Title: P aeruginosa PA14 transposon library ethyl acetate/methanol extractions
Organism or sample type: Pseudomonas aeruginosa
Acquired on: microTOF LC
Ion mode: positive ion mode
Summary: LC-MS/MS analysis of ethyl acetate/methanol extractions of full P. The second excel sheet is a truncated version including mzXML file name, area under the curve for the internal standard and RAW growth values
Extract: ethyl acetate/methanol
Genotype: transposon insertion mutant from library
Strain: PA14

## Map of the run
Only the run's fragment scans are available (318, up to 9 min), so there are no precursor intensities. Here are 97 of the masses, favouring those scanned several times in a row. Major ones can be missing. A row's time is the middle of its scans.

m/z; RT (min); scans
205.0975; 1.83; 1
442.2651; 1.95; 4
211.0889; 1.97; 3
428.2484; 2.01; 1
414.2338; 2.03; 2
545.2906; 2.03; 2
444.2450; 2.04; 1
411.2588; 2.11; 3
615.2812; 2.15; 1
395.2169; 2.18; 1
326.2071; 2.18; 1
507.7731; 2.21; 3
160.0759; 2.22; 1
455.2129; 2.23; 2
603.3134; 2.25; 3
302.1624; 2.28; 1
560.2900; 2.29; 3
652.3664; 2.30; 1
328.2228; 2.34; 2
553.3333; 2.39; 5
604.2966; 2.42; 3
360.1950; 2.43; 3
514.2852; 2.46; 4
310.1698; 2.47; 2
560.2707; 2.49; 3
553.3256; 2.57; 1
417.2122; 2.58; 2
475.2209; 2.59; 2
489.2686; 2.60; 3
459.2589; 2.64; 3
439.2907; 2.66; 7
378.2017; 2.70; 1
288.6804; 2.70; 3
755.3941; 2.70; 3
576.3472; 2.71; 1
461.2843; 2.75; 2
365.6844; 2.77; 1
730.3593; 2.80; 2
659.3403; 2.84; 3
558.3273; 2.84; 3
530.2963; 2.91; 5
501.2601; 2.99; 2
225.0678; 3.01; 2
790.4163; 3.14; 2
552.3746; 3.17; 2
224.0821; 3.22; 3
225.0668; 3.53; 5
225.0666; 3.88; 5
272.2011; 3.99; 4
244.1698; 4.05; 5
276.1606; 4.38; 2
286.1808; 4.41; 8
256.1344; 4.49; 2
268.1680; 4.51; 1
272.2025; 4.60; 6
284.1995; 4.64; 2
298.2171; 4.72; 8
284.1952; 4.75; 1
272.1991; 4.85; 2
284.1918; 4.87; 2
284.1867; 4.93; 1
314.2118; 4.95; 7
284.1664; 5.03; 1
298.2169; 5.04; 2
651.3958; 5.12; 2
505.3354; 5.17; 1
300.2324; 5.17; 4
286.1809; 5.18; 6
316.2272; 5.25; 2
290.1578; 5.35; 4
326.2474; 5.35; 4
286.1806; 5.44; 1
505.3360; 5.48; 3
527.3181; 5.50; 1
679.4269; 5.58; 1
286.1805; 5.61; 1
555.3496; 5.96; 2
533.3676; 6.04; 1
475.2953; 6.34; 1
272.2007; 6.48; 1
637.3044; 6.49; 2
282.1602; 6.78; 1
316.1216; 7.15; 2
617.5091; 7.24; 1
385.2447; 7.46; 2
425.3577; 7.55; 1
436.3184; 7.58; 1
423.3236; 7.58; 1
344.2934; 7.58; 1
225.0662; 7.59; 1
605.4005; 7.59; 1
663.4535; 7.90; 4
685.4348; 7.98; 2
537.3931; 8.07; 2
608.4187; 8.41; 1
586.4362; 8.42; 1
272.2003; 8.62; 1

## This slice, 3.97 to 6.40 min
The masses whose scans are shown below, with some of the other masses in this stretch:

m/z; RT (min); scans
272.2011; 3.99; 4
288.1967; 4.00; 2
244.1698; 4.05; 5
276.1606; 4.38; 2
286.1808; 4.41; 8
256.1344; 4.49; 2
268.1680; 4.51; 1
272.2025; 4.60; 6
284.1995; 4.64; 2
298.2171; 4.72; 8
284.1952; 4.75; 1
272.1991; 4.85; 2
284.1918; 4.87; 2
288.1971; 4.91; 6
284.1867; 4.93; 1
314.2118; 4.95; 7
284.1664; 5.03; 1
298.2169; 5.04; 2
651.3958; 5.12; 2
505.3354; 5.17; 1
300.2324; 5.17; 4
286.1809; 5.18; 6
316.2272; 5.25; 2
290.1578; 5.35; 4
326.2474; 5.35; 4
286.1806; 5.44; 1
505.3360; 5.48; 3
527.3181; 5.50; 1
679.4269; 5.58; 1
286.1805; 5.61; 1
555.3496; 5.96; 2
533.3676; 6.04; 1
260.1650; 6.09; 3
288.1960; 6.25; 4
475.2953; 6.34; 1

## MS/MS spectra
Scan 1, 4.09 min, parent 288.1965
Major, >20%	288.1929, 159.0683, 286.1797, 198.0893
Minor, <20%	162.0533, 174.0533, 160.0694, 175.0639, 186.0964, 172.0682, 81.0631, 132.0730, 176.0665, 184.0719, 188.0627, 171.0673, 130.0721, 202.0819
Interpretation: Best ion formula, uncertain: C18H26NO2+.

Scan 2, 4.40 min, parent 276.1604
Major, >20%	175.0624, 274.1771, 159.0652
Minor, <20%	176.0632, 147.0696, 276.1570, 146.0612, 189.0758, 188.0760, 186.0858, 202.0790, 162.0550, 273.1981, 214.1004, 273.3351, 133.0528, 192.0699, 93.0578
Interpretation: Best ion formula, uncertain: C16H22NO3+. This scan alone may not settle the call.

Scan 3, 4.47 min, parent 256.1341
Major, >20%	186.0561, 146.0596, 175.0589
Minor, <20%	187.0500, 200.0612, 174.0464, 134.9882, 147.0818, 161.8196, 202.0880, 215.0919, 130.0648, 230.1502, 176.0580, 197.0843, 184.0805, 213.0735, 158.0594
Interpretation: Best ion formula, uncertain: C16H18NO2+. (p = 0.52).
Peaks: 130.0648 = C9H8N+ (C7H10O2 lost); 146.0596 = C9H8NO+ (C7H10O lost); 147.0818 = C10H11O+ (C6H7NO lost); 158.0594 = C10H8NO+ (C6H10O lost); 186.0561 = C11H8NO2+ (C5H10 lost); 202.0880 = C12H12NO2+ (C4H6 lost)

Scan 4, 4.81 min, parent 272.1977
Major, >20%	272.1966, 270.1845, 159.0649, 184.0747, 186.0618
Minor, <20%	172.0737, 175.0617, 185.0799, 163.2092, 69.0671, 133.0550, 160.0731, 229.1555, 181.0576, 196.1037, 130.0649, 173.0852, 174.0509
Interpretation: Likely magnesium adduct ion: MgC13H27N3Na+. (p = 0.73)

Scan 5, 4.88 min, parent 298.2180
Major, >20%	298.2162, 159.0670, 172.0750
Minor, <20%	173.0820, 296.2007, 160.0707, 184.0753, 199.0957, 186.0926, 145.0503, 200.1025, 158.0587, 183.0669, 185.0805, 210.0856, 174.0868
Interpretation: [M+H]+ of C20H27NO; a weak lead is CCCCCCCCC=CCc1cc(=O)c2ccccc2[nH]1 or something close to it. (p = 0.52).
Peaks: 172.0750 = C11H10NO+ (C9H18 lost); 184.0753 = C12H10NO+ (C8H18 lost); 186.0926 = C12H12NO+ (C8H16 lost); 298.2162 = C20H28NO+ precursor

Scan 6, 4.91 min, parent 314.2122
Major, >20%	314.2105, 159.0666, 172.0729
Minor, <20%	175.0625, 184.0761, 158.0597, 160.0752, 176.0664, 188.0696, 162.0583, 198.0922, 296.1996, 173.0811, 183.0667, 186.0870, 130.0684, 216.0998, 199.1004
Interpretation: Likely formula C20H27NO2 ([M+H]+, ion C20H28NO2+). (p = 0.75).
Peaks: 158.0597 = C10H8NO+ (C10H20O lost); 160.0752 = C10H10NO+ (C10H18O lost); 184.0761 = C12H10NO+ (C8H18O lost); 188.0696 = C11H10NO2+ (C9H18 lost); 198.0922 = C13H12NO+ (C7H16O lost); 216.0998 = C13H14NO2+ (C7H14 lost); 296.1996 = C20H26NO+ (H2O lost); 314.2105 = C20H28NO2+ precursor

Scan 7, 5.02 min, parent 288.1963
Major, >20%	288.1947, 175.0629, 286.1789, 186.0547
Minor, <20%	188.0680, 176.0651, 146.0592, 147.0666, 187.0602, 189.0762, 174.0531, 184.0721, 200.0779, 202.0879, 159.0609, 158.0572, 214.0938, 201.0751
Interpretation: Ion formula C18H26NO2+; adduct and structure open.

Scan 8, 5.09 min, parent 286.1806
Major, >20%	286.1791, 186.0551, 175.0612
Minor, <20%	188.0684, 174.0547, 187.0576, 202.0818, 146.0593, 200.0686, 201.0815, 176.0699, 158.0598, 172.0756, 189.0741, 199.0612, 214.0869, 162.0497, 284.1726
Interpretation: Likely calcium adduct ion: CaC15H29NNa+. (p = 0.79)

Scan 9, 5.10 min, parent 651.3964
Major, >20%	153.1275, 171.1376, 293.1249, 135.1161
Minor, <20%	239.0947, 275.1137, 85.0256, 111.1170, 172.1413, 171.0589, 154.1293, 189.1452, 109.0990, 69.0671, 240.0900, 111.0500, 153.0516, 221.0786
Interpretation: [M+H]+ of C32H58O13; a weak lead is Rha-Rha-C10-C10, CCCCCCCC(CC(=O)O)OC(=O)CC(CCCCCCC)OC1OC(C)C(O)C(O)C1OC1OC(C)C(O)C(O)C1O or something close to it. (p = 0.59).
Peaks: 111.1170 = C8H15+; 135.1161 = C10H15+; 153.1275 = C10H17O+; 171.1376 = C10H19O2+; 221.0786 = C12H13O4+; 275.1137 = C12H19O7+; 293.1249 = C12H21O8+

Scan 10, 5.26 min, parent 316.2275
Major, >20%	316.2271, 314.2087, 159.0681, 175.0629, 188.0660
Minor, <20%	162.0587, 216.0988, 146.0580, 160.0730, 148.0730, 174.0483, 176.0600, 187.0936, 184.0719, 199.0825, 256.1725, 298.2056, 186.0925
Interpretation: Best ion formula, uncertain: C20H30NO2+.

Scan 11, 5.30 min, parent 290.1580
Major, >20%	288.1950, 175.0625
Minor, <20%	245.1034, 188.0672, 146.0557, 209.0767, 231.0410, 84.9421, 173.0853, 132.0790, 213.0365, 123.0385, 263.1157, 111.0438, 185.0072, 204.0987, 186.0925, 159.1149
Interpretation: Likely calcium adduct ion: CaC13H29NOCl+. (p = 0.60)

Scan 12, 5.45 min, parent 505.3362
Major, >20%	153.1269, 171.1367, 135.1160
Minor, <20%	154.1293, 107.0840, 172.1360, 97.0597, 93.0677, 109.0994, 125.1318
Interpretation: [M+H]+ of C26H48O9; probably Rha-C10-C10, CCCCCCCC(CC(=O)O)OC(=O)CC(CCCCCCC)OC1OC(C)C(O)C(O)C1O or a near isomer. (p = 0.78). Class: Fatty Acyls.
Peaks: 107.0840 = C8H11+; 135.1160 = C10H15+; 153.1269 = C10H17O+; 171.1367 = C10H19O2+

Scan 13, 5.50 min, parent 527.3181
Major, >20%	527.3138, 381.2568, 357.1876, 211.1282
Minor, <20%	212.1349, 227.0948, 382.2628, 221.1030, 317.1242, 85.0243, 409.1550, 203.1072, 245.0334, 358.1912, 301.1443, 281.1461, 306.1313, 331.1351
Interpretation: Comes out with scan 12, and the two masses fit one molecule, C26H48O9, as [M+H]+ there and [M+Na]+ here. [M+Na]+ of C26H48O9; a weak lead is Rha-C10-C10, CCCCCCCC(CC(=O)O)OC(=O)CC(CCCCCCC)OC1OC(C)C(O)C(O)C1O or something close to it. (p = 0.61).
Peaks: 85.0243 = C2H6NaO2+; 203.1072 = C13H15O2+; 211.1282 = C10H20NaO3+; 221.1030 = C9H17O6+; 381.2568 = C20H38NaO5+ (C6H10O4 lost); 527.3138 = C26H48NaO9+ precursor

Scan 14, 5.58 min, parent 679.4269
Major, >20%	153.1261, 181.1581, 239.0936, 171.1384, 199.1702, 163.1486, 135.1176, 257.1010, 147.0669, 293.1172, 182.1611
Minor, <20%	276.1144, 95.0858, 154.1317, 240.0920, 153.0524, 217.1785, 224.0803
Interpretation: [M+H]+ of C34H62O13; a weak lead is CCCCCCCCCC(CC(=O)OC(CCCCCCC)CC(=O)O)OC1OC(C)C(O)C(O)C1OC1OC(C)C(O)C(O)C1O or something close to it. (p = 0.52).
Peaks: 95.0858 = C7H11+; 135.1176 = C10H15+; 147.0669 = C6H11O4+; 153.1261 = C10H17O+; 163.1486 = C12H19+; 171.1384 = C10H19O2+; 181.1581 = C12H21O+; 199.1702 = C12H23O2+; 217.1785 = C12H25O3+; 239.0936 = C12H15O5+; 257.1010 = C12H17O6+; 293.1172 = C19H17O3+
Structure candidates for C34H62O13 [M+H]+, most likely first: 0.18 CCCCCCCCCC(CC(=O)OC(CCCCCCC)CC(=O)O)OC1OC(C)C(O)C(O)C1OC1OC(C)C(O)C(O)C1O; 0.14 CCCCCCCCCC(CC(=O)O)OC(=O)CC(CCCCCCC)OC1OC(C)C(O)C(O)C1OC1OC(C)C(O)C(O)C1O; 0.68 not listed

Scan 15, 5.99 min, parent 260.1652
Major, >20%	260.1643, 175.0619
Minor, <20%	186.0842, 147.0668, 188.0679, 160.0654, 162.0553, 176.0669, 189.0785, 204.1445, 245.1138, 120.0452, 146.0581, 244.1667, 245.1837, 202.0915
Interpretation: Likely formula C16H21NO2 ([M+H]+, ion C16H22NO2+).

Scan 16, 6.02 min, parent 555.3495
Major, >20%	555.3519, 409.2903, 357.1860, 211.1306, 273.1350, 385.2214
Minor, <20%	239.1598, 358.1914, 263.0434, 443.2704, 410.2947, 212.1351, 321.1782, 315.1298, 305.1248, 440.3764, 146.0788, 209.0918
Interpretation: [M+Na]+ of C28H52O9; a weak lead is CCCCCCCCCC(CC(=O)O)OC(=O)CC(CCCCCCC)OC1OC(C)C(O)C(O)C1O or something close to it. (p = 0.51).
Peaks: 239.1598 = C12H24NaO3+; 273.1350 = C13H21O6+; 305.1248 = C13H21O8+; 357.1860 = C16H30NaO7+ (C12H22O2 lost); 409.2903 = C22H42NaO5+ (C6H10O4 lost); 555.3519 = C28H52NaO9+ precursor
Structure candidates for C28H52O9 [M+Na]+, most likely first: 0.33 CCCCCCCCCC(CC(=O)O)OC(=O)CC(CCCCCCC)OC1OC(C)C(O)C(O)C1O; 0.13 CCCCCCCCCC(CC(=O)OC(CCCCCCC)CC(=O)O)OC1OC(C)C(O)C(O)C1O; 0.54 not listed

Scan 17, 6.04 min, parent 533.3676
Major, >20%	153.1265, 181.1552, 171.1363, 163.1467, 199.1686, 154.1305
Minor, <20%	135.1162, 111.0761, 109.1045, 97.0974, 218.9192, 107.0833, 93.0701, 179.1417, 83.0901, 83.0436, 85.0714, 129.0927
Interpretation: Elutes with scan 16, and together they fit one molecule, C28H52O9, as [M+Na]+ there and [M+H]+ here. Going by this scan only: [M+H]+ of C28H52O9; a weak lead is CCCCCCCCCC(CC(=O)OC(CCCCCCC)CC(=O)O)OC1OC(C)C(O)C(O)C1O or something close to it. (p = 0.52). Class: Fatty Acyls.
Peaks: 93.0701 = C7H9+; 129.0927 = C7H13O2+; 135.1162 = C10H15+; 153.1265 = C10H17O+; 163.1467 = C12H19+; 171.1363 = C10H19O2+; 179.1417 = C12H19O+; 199.1686 = C12H23O2+
Structure candidates for C28H52O9 [M+H]+, most likely first: 0.26 CCCCCCCCCC(CC(=O)OC(CCCCCCC)CC(=O)O)OC1OC(C)C(O)C(O)C1O; 0.18 CCCCCCCCCC(CC(=O)O)OC(=O)CC(CCCCCCC)OC1OC(C)C(O)C(O)C1O; 0.56 not listed

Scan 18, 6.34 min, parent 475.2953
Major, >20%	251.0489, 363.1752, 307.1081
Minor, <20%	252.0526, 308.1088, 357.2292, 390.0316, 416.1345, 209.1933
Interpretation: Likely formula C28H43O4P ([M+H]+, ion C28H44O4P+).

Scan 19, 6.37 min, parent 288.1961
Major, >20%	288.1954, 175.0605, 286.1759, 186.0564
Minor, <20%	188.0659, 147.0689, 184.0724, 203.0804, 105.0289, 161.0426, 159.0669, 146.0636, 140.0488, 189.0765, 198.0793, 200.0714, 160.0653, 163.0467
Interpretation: Best ion formula, uncertain: C18H26NO2+. This scan alone may not settle the call. Some main peaks are unassigned, so the spectrum may be mixed.

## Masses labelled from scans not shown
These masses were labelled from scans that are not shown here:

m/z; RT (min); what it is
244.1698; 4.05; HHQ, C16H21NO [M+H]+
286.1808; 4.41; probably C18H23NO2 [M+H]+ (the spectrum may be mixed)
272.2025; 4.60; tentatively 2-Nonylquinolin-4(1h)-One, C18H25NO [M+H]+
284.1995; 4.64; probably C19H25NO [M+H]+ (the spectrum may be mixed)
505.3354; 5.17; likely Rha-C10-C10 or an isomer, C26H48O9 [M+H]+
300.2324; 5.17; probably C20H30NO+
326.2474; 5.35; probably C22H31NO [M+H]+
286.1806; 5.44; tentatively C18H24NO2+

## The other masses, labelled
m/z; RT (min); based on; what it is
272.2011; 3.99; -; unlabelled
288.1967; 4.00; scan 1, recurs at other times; tentatively C18H26NO2+ (perhaps background, or a peak's tail)
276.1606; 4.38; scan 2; tentatively C16H22NO3+
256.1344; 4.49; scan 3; tentatively C16H18NO2+
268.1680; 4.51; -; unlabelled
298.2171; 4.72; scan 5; tentatively CCCCCCCCC=CCc1cc(=O)c2ccccc2[nH]1 or an isomer, C20H27NO [M+H]+
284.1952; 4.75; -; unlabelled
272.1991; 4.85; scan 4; probably a magnesium adduct ion
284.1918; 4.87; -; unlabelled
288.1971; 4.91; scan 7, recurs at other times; probably C18H26NO2+ (perhaps background, or a peak's tail)
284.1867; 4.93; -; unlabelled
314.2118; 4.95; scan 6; probably C20H27NO2 [M+H]+
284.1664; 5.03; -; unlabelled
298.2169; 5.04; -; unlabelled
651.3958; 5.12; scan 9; tentatively Rha-Rha-C10-C10 or an isomer, C32H58O13 [M+H]+
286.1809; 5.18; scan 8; probably a calcium adduct ion
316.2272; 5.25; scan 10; tentatively C20H30NO2+
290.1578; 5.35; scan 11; probably a calcium adduct ion
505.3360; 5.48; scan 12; likely Rha-C10-C10 or an isomer, C26H48O9 [M+H]+
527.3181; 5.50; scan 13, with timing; probably [M+Na]+ of the molecule that gives 505.3360 (likely Rha-C10-C10 or an isomer)
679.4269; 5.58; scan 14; tentatively CCCCCCCCCC(CC(=O)OC(CCCCCCC)CC(=O)O)OC1OC(C)C(O)C(O)C1OC1OC(C)C(O)C(O)C1O or an isomer, C34H62O13 [M+H]+
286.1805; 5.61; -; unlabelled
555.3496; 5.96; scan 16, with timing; tentatively CCCCCCCCCC(CC(=O)O)OC(=O)CC(CCCCCCC)OC1OC(C)C(O)C(O)C1O or an isomer, C28H52O9 [M+Na]+, though it may just be [M+Na]+ of the molecule that gives 533.3676 (C28H52O9)
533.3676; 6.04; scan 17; tentatively CCCCCCCCCC(CC(=O)OC(CCCCCCC)CC(=O)O)OC1OC(C)C(O)C(O)C1O or an isomer, C28H52O9 [M+H]+
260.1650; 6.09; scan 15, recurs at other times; probably C16H21NO2 [M+H]+ (perhaps background, or a peak's tail)
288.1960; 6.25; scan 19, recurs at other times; tentatively C18H26NO2+ (the spectrum may be mixed) (perhaps background, or a peak's tail)
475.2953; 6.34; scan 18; probably C28H43O4P [M+H]+

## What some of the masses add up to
- At 5.48 min, 2 masses probably come from one molecule, likely Rha-C10-C10 or an isomer (C26H48O9): 505.3360 [M+H]+ and 527.3181 [M+Na]+.